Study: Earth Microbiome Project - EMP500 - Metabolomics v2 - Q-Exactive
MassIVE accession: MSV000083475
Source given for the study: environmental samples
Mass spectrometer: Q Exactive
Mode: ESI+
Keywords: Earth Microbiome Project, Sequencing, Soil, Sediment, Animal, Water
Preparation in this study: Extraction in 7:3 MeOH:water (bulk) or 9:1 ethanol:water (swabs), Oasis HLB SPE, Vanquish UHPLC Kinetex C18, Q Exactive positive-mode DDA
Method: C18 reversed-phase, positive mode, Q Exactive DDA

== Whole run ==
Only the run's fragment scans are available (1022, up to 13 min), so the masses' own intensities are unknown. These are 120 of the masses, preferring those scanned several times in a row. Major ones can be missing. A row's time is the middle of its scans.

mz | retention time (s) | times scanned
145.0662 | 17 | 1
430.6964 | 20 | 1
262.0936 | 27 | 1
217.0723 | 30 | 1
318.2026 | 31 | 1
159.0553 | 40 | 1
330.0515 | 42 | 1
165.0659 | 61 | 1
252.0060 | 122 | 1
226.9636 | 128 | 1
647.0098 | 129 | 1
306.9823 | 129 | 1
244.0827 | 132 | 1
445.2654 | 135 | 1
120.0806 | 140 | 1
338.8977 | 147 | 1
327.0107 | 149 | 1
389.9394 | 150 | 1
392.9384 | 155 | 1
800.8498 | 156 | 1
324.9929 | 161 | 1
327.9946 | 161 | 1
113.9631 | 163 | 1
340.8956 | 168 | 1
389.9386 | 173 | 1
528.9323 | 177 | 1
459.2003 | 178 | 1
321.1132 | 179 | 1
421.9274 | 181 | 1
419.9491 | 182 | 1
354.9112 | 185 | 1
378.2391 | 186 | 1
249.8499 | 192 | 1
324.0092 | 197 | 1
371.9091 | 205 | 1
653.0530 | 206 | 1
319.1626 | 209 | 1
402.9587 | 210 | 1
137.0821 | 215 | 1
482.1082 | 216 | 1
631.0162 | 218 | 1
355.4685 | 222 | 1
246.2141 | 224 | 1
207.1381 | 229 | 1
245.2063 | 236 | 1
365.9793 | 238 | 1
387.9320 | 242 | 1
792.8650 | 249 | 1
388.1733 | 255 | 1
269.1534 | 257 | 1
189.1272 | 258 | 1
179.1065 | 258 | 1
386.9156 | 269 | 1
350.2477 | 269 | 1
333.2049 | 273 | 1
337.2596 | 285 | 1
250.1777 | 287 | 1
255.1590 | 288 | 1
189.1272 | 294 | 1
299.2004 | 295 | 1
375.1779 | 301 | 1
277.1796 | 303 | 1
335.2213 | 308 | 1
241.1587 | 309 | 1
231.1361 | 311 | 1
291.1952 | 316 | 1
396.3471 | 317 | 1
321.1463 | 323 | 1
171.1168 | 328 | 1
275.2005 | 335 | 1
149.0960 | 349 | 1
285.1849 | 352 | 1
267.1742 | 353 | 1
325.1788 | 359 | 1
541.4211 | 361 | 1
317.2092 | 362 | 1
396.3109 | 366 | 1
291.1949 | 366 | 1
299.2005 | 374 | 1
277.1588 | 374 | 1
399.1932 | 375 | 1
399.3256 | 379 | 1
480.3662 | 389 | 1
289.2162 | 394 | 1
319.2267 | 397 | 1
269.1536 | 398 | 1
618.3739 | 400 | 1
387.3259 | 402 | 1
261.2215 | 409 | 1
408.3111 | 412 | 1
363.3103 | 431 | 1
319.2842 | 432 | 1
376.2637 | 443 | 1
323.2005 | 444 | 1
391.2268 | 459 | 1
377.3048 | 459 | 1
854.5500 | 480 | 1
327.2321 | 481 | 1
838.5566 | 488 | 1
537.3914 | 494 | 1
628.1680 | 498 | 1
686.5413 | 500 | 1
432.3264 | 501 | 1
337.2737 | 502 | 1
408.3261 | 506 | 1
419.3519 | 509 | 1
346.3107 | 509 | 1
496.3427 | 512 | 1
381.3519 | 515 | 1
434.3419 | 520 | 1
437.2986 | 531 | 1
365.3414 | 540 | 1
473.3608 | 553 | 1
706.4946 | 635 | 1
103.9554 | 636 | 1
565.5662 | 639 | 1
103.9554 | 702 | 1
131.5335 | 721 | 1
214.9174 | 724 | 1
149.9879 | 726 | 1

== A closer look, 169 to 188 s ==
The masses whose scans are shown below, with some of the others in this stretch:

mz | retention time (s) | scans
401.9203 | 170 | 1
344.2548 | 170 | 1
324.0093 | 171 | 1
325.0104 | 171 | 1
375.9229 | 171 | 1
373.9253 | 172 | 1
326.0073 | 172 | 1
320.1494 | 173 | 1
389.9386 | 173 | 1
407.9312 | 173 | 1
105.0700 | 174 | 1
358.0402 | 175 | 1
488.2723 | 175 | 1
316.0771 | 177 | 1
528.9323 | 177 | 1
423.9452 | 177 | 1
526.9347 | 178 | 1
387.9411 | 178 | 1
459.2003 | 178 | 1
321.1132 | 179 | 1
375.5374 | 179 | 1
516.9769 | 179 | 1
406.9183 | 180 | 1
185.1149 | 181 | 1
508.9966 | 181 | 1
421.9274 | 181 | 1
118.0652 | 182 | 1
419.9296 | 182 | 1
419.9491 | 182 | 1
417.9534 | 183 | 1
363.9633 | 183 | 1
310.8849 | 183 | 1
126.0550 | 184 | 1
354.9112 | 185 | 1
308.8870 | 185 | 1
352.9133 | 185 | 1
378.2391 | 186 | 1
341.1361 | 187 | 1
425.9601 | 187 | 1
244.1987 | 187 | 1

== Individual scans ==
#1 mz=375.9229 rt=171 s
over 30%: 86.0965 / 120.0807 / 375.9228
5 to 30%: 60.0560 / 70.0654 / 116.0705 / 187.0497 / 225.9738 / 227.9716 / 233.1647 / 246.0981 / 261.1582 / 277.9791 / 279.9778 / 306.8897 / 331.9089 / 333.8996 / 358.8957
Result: Mass differences fit NH3 to 358.8957. By mass alone: 120.0807 C8H10N+, 116.0705 C5H10NO2+, 86.0965 C5H12N+, 70.0654 C4H8N+. Formula: undetermined. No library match.

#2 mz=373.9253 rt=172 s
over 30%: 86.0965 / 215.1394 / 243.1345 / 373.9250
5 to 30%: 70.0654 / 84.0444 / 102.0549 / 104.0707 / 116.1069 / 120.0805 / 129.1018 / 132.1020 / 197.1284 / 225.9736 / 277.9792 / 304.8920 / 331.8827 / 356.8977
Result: By mass alone: 132.1020 C6H14NO2+, 129.1018 C6H13N2O+, 120.0805 C8H10N+, 116.1069 C6H14NO+, 104.0707 C4H10NO2+, 102.0549 C4H8NO2+, 86.0965 C5H12N+, 84.0444 C4H6NO+, 70.0654 C4H8N+. Formula: undetermined. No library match.

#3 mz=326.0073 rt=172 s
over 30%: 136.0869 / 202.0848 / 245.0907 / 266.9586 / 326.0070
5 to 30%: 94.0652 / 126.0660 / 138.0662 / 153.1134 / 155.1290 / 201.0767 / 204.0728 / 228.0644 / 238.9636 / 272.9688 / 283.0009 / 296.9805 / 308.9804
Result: Mass differences fit NH3 to 308.9804, HNCO to 283.0009. By mass alone: 94.0652 C6H8N+. Formula: undetermined. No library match.

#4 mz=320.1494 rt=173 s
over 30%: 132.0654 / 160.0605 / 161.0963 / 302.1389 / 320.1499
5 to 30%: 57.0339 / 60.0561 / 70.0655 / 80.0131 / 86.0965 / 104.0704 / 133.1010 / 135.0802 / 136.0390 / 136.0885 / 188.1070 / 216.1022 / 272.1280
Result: The ion is C17H22NO5+. Estimated probability 0.93.
Peak formulas, by exact mass: 320.1499: C17H22NO5+ (precursor) | 302.1389: C17H20NO4+ | 272.1280: C16H18NO3+ | 216.1022: C13H14NO2+ | 188.1070: C12H14NO+ | 161.0963: C11H13O+ | 160.0605: C6H10NO4+ | 136.0885: C9H12O+• | 136.0390: C7H6NO2+ | 135.0802: C9H11O+ | 133.1010: C10H13+ | 132.0654: C5H10NO3+ | 104.0704: C4H10NO2+ | 86.0965: C5H12N+ | 80.0131: C4H2NO+ | 70.0655: C4H8N+ | 57.0339: C3H5O+

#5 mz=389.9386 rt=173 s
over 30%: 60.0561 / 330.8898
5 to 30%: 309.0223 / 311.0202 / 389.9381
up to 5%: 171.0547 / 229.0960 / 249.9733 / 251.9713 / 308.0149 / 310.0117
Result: Ion formula probably C11H12Br2N5O+. The selected precursor is its M+2 isotope peak.

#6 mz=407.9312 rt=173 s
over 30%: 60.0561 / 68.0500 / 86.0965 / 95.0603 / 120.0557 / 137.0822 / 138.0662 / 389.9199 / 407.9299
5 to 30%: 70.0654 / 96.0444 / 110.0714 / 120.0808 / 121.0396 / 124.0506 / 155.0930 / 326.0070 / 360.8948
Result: Mass differences fit H2O to 389.9199. By mass alone: 155.0930 C6H11N4O+, 138.0662 C6H8N3O+, 137.0822 C6H9N4+, 124.0506 C5H6N3O+, 120.0808 C8H10N+, 120.0557 C6H6N3+, 110.0714 C5H8N3+, 96.0444 C5H6NO+, 95.0603 C5H7N2+, 86.0965 C5H12N+, 70.0654 C4H8N+, 68.0500 C4H6N+. Formula: undetermined. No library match.

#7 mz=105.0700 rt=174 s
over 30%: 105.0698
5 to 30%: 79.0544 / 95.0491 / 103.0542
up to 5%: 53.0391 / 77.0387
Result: The ion is C8H9+.

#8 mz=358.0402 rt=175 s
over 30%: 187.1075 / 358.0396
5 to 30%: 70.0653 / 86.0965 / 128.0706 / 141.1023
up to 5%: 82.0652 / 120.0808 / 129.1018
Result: By mass alone: 141.1023 C7H13N2O+, 128.0706 C6H10NO2+, 86.0965 C5H12N+, 70.0653 C4H8N+. Formula candidates: C13H17BrN3O4+, score 0.13. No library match.

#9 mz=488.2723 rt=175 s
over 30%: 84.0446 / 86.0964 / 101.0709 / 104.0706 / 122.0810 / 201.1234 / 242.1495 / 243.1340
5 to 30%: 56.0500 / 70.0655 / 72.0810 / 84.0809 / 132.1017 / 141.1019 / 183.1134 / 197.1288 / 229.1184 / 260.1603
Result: C21H38N5O8+; most likely C21H37N5O8 as [M+H]+. No structure assigned. Estimated probability 0.93.
Peak formulas, by exact mass: 260.1603: C11H22N3O4+ | 243.1340: C11H19N2O4+ | 242.1495: C11H20N3O3+ | 229.1184: C10H17N2O4+ | 201.1234: C9H17N2O3+ | 197.1288: C10H17N2O2+ | 183.1134: C9H15N2O2+ | 141.1019: C7H13N2O+ | 132.1017: C6H14NO2+ | 122.0810: C4H12NO3+ | 104.0706: C4H10NO2+ | 101.0709: C4H9N2O+ | 86.0964: C5H12N+ | 84.0809: C5H10N+ | 84.0446: C4H6NO+ | 72.0810: C4H10N+ | 70.0655: C4H8N+ | 56.0500: C3H6N+

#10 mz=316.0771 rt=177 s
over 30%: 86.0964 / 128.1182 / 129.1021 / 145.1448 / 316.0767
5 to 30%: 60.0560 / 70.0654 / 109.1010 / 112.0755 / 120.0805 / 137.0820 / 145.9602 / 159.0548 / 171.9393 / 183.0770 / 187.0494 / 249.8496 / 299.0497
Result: Mass differences fit NH3 to 299.0497. By mass alone: 137.0820 C6H9N4+, 120.0805 C8H10N+, 112.0755 C6H10NO+, 109.1010 C8H13+, 86.0964 C5H12N+, 70.0654 C4H8N+. Formula: undetermined. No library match.

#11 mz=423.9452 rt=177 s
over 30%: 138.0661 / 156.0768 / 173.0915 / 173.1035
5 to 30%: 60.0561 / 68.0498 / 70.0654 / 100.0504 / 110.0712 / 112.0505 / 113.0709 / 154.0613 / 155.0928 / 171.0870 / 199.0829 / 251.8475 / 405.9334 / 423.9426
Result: Mass differences fit H2O to 405.9334. By mass alone: 173.1035 C6H13N4O2+, 156.0768 C6H10N3O2+, 155.0928 C6H11N4O+, 154.0613 C6H8N3O2+, 138.0661 C6H8N3O+, 113.0709 C5H9N2O+, 112.0505 C4H6N3O+, 110.0712 C5H8N3+, 100.0504 C3H6N3O+, 70.0654 C4H8N+, 68.0498 C4H6N+. Formula: undetermined. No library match.

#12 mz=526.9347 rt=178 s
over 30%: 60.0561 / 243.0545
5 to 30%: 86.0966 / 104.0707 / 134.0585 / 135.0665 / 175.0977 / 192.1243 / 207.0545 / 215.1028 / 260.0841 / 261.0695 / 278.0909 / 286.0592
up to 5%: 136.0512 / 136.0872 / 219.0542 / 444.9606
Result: C13H17Br2N6O5S+; most likely C13H16Br2N6O5S as [M+H]+. No structure assigned. Estimated probability 0.88. Likely class: Carboxylic acids and derivatives.
Peak formulas, by exact mass: 444.9606: C13H15Br2N6O2+ | 278.0909: C8H16N5O4S+ | 260.0841: C11H12N6S+• | 243.0545: C8H11N4O3S+ | 219.0542: C6H11N4O3S+ | 215.1028: C9H15N2O4+ | 192.1243: C9H14N5+ | 175.0977: C9H11N4+ | 136.0872: C7H10N3+ | 135.0665: C6H7N4+ | 104.0707: C4H10NO2+ | 86.0966: C5H12N+
Possible structures for C13H16Br2N6O5S [M+H]+ (probability): tauroacidin A, NC1=NC(=CC(O)CNC(=O)c2cc(Br)c(Br)[nH]2)C(NCCS(=O)(=O)O)=N1: 27% | N=C1N=C(NCCS(=O)(=O)O)C(O)(C=CCNC(=O)c2cc(Br)c(Br)[nH]2)N1: 15% | none of these: 58%

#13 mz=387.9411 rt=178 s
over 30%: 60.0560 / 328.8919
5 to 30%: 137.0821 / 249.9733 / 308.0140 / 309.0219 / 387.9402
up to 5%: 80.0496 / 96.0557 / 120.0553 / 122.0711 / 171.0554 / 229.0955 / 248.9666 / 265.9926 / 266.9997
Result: C11H12Br2N5O+; most likely C11H11Br2N5O as [M+H]+. No structure assigned. Estimated probability 0.97. Likely class: Carboxylic acids and derivatives.
Peak formulas, by exact mass: 387.9402: C11H12Br2N5O+ (precursor) | 328.8919: C10H7Br2N2O+ | 309.0219: C11H12BrN5O+• | 308.0140: C11H11BrN5O+ | 137.0821: C6H9N4+
Possible structures for C11H11Br2N5O [M+H]+ (probability): cylindradine A, NC1=NC2c3[nH]c(Br)c(Br)c3C(=O)N3CCCC23N1: 17% | Dibromoisophakellin, N=C1NC2c3c([nH]c(Br)c3Br)C(=O)N3CCCC23N1: 13% | Dibromophakellin - CASMI2016 Category 1 - Challenge 6, NC1=NC2n3c(cc(Br)c3Br)C(=O)N3CCCC23N1: 6% | none of these: 64%

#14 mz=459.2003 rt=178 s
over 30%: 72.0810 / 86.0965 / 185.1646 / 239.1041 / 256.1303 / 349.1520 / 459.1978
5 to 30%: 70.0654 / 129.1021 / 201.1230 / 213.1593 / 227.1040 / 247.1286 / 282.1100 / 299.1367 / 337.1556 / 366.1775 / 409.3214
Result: C22H23N10O2+; most likely C22H22N10O2 as [M+H]+. No structure assigned. Estimated probability 0.71. Likely class: Benzimidazoles.
Peak formulas, by exact mass: 459.1978: C22H23N10O2+ (precursor) | 366.1775: C17H20N9O+ | 349.1520: C17H17N8O+ | 299.1367: C13H15N8O+ | 282.1100: C13H12N7O+ | 256.1303: C12H14N7+ | 247.1286: C9H13N9+• | 239.1041: C12H11N6+ | 227.1040: C11H11N6+ | 129.1021: C6H13N2O+ | 86.0965: C5H12N+ | 72.0810: C4H10N+ | 70.0654: C4H8N+
Possible structures for C22H22N10O2 [M+H]+ (probability): Nc1nc2c3c(c4nc(N)[nH]c4c2[nH]1)C(CNC(=O)c1ccc[nH]1)C3CNC(=O)c1ccc[nH]1: 39% | Nc1nc2c(=CCNC(=O)c3ccc[nH]3)c(=CCNC(=O)c3ccc[nH]3)c3nc(N)[nH]c3c2[nH]1: 15% | none of these: 46%

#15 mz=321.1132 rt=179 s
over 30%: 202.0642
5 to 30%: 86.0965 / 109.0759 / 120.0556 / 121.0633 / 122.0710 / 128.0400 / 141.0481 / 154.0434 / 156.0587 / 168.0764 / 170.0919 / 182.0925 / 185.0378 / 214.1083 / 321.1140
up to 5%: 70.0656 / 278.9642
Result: By mass alone: 168.0764 C7H10N3O2+, 122.0710 C6H8N3+, 120.0556 C6H6N3+, 109.0759 C6H9N2+, 86.0965 C5H12N+. Formula: undetermined. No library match.

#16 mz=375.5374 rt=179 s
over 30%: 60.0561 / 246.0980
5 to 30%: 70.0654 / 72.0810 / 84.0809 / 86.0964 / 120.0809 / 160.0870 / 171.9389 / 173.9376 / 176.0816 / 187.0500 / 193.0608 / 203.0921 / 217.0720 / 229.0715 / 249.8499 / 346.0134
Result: By mass alone: 160.0870 C9H10N3+, 120.0809 C8H10N+, 86.0964 C5H12N+, 84.0809 C5H10N+, 72.0810 C4H10N+, 70.0654 C4H8N+. Formula: undetermined. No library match.

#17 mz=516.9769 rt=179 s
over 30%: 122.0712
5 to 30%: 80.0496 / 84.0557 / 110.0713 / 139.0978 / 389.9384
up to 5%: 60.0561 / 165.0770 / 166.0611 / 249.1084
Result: By mass alone: 139.0978 C6H11N4+, 122.0712 C6H8N3+, 110.0713 C5H8N3+, 84.0557 C3H6N3+, 80.0496 C5H6N+. Formula: undetermined. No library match.

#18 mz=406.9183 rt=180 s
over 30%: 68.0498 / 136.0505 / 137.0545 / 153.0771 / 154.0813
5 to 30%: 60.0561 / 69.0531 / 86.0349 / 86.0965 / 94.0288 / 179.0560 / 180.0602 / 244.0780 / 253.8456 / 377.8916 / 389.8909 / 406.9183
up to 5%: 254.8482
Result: By mass alone: 153.0771 C6H9N4O+, 94.0288 C5H4NO+, 86.0965 C5H12N+, 68.0498 C4H6N+. Formula: undetermined. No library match.

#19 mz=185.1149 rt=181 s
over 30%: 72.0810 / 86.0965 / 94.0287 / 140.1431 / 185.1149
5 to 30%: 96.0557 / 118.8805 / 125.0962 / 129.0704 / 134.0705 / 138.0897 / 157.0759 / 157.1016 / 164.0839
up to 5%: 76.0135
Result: By mass alone: 96.0557 C4H6N3+. Formula: undetermined. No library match.

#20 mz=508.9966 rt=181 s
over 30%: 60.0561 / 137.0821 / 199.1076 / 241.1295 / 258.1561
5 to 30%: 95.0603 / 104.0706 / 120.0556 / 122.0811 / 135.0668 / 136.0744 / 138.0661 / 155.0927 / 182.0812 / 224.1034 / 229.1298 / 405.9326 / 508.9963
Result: By mass alone: 155.0927 C6H11N4O+, 138.0661 C6H8N3O+, 137.0821 C6H9N4+, 135.0668 C6H7N4+, 122.0811 C4H12NO3+, 120.0556 C6H6N3+, 104.0706 C4H10NO2+, 95.0603 C5H7N2+. Formula: undetermined. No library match.

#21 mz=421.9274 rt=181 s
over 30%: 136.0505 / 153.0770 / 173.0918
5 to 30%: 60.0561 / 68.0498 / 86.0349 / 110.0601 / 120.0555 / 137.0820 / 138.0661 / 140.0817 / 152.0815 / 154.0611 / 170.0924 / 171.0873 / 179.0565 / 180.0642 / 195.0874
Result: By mass alone: 173.0918 C7H13N2O3+, 171.0873 C6H11N4O2+, 170.0924 C7H12N3O2+, 154.0611 C6H8N3O2+, 153.0770 C6H9N4O+, 152.0815 C7H10N3O+, 140.0817 C6H10N3O+, 138.0661 C6H8N3O+, 137.0820 C6H9N4+, 120.0555 C6H6N3+, 110.0601 C6H8NO+, 68.0498 C4H6N+. Formula: undetermined. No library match.

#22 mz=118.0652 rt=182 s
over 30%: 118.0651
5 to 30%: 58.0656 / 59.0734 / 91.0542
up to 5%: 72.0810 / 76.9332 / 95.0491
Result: The ion is C8H8N+. A better scan would help confirm this.

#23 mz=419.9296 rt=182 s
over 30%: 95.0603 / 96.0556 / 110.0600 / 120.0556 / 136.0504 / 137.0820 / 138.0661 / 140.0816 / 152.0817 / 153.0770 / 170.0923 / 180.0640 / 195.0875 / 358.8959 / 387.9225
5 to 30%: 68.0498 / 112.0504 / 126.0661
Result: By mass alone: 170.0923 C7H12N3O2+, 153.0770 C6H9N4O+, 152.0817 C7H10N3O+, 140.0816 C6H10N3O+, 138.0661 C6H8N3O+, 137.0820 C6H9N4+, 126.0661 C5H8N3O+, 120.0556 C6H6N3+, 112.0504 C4H6N3O+, 110.0600 C6H8NO+, 96.0556 C4H6N3+, 95.0603 C5H7N2+, 68.0498 C4H6N+. Formula: undetermined. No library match.

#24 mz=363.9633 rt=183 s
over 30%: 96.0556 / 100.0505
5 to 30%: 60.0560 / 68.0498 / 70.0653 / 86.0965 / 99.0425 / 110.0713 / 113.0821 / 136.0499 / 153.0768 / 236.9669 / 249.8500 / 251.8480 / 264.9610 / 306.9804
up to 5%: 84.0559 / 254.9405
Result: By mass alone: 153.0768 C6H9N4O+, 113.0821 C4H9N4+, 110.0713 C5H8N3+, 100.0505 C3H6N3O+, 96.0556 C4H6N3+, 86.0965 C5H12N+, 70.0653 C4H8N+, 68.0498 C4H6N+. Formula: undetermined. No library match.

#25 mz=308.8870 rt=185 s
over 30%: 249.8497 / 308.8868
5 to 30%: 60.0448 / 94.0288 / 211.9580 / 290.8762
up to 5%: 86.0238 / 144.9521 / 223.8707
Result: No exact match. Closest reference: Mukanadin C, O=C1NCC(O)n2cc(Br)cc21 ([M+H]+ 230.9764), shifted by +77.9105 (+Br -H). That gives C7H6Br2N2O2 ([M+H]+). The scaffold is a hypothesis.
Peak formulas, by exact mass: 308.8868: C7H7Br2N2O2+ (precursor) | 290.8762: C7H5Br2N2O+ | 249.8497: C5H2Br2NO+ | 223.8707: C4H4Br2N+ | 86.0238: C3H4NO2+ | 60.0448: C2H6NO+

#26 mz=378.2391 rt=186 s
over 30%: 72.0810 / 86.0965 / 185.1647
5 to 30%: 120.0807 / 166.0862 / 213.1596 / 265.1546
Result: C20H32N3O4+; most likely C20H31N3O4 as [M+H]+. No structure assigned. Estimated probability 1.00.
Peak formulas, by exact mass: 265.1546: C14H21N2O3+ | 213.1596: C11H21N2O2+ | 185.1647: C10H21N2O+ | 166.0862: C9H12NO2+ | 120.0807: C8H10N+ | 86.0965: C5H12N+ | 72.0810: C4H10N+
Possible structures for C20H31N3O4 [M+H]+ (probability): Ile-Val-Phe, CCC(C)C(N)C(=O)NC(C(=O)NC(Cc1ccccc1)C(=O)O)C(C)C: 44% | Leu-Val-Phe, CC(C)CC(N)C(=O)NC(C(=O)NC(Cc1ccccc1)C(=O)O)C(C)C: 4% | Val-Ile-Phe, CCC(C)C(NC(=O)C(N)C(C)C)C(=O)NC(Cc1ccccc1)C(=O)O: 3% | none of these: 49%

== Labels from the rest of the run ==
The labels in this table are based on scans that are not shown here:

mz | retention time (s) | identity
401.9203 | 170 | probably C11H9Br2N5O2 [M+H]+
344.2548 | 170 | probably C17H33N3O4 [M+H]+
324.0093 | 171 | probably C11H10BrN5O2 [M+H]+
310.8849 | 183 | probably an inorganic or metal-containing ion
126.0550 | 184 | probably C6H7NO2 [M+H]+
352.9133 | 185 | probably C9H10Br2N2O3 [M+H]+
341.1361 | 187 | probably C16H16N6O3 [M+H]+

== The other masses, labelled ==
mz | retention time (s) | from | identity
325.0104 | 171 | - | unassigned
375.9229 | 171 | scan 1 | unassigned
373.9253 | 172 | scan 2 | unassigned
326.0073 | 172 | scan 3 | unassigned
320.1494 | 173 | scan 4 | C17H22NO5+
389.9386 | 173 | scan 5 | perhaps an isotope peak of C11H12Br2N5O+
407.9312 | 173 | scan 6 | unassigned
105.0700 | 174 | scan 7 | probably C8H9+
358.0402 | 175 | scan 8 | unassigned
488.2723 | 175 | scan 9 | probably C21H37N5O8 [M+H]+
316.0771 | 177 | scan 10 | unassigned
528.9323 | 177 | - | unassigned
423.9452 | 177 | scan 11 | unassigned
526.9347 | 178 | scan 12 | probably C13H16Br2N6O5S [M+H]+
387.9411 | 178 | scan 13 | probably C11H11Br2N5O [M+H]+
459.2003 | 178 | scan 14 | probably C22H22N10O2 [M+H]+
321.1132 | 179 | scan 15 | unassigned
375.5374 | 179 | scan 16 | unassigned
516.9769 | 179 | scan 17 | unassigned
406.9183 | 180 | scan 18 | unassigned
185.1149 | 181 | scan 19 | unassigned
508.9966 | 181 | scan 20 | unassigned
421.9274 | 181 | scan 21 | unassigned
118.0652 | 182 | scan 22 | probably C8H8N+
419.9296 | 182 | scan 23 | unassigned
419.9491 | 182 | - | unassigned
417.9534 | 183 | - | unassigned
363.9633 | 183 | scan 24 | unassigned
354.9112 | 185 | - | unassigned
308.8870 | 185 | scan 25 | probably C7H6Br2N2O2 [M+H]+
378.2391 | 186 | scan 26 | probably C20H31N3O4 [M+H]+
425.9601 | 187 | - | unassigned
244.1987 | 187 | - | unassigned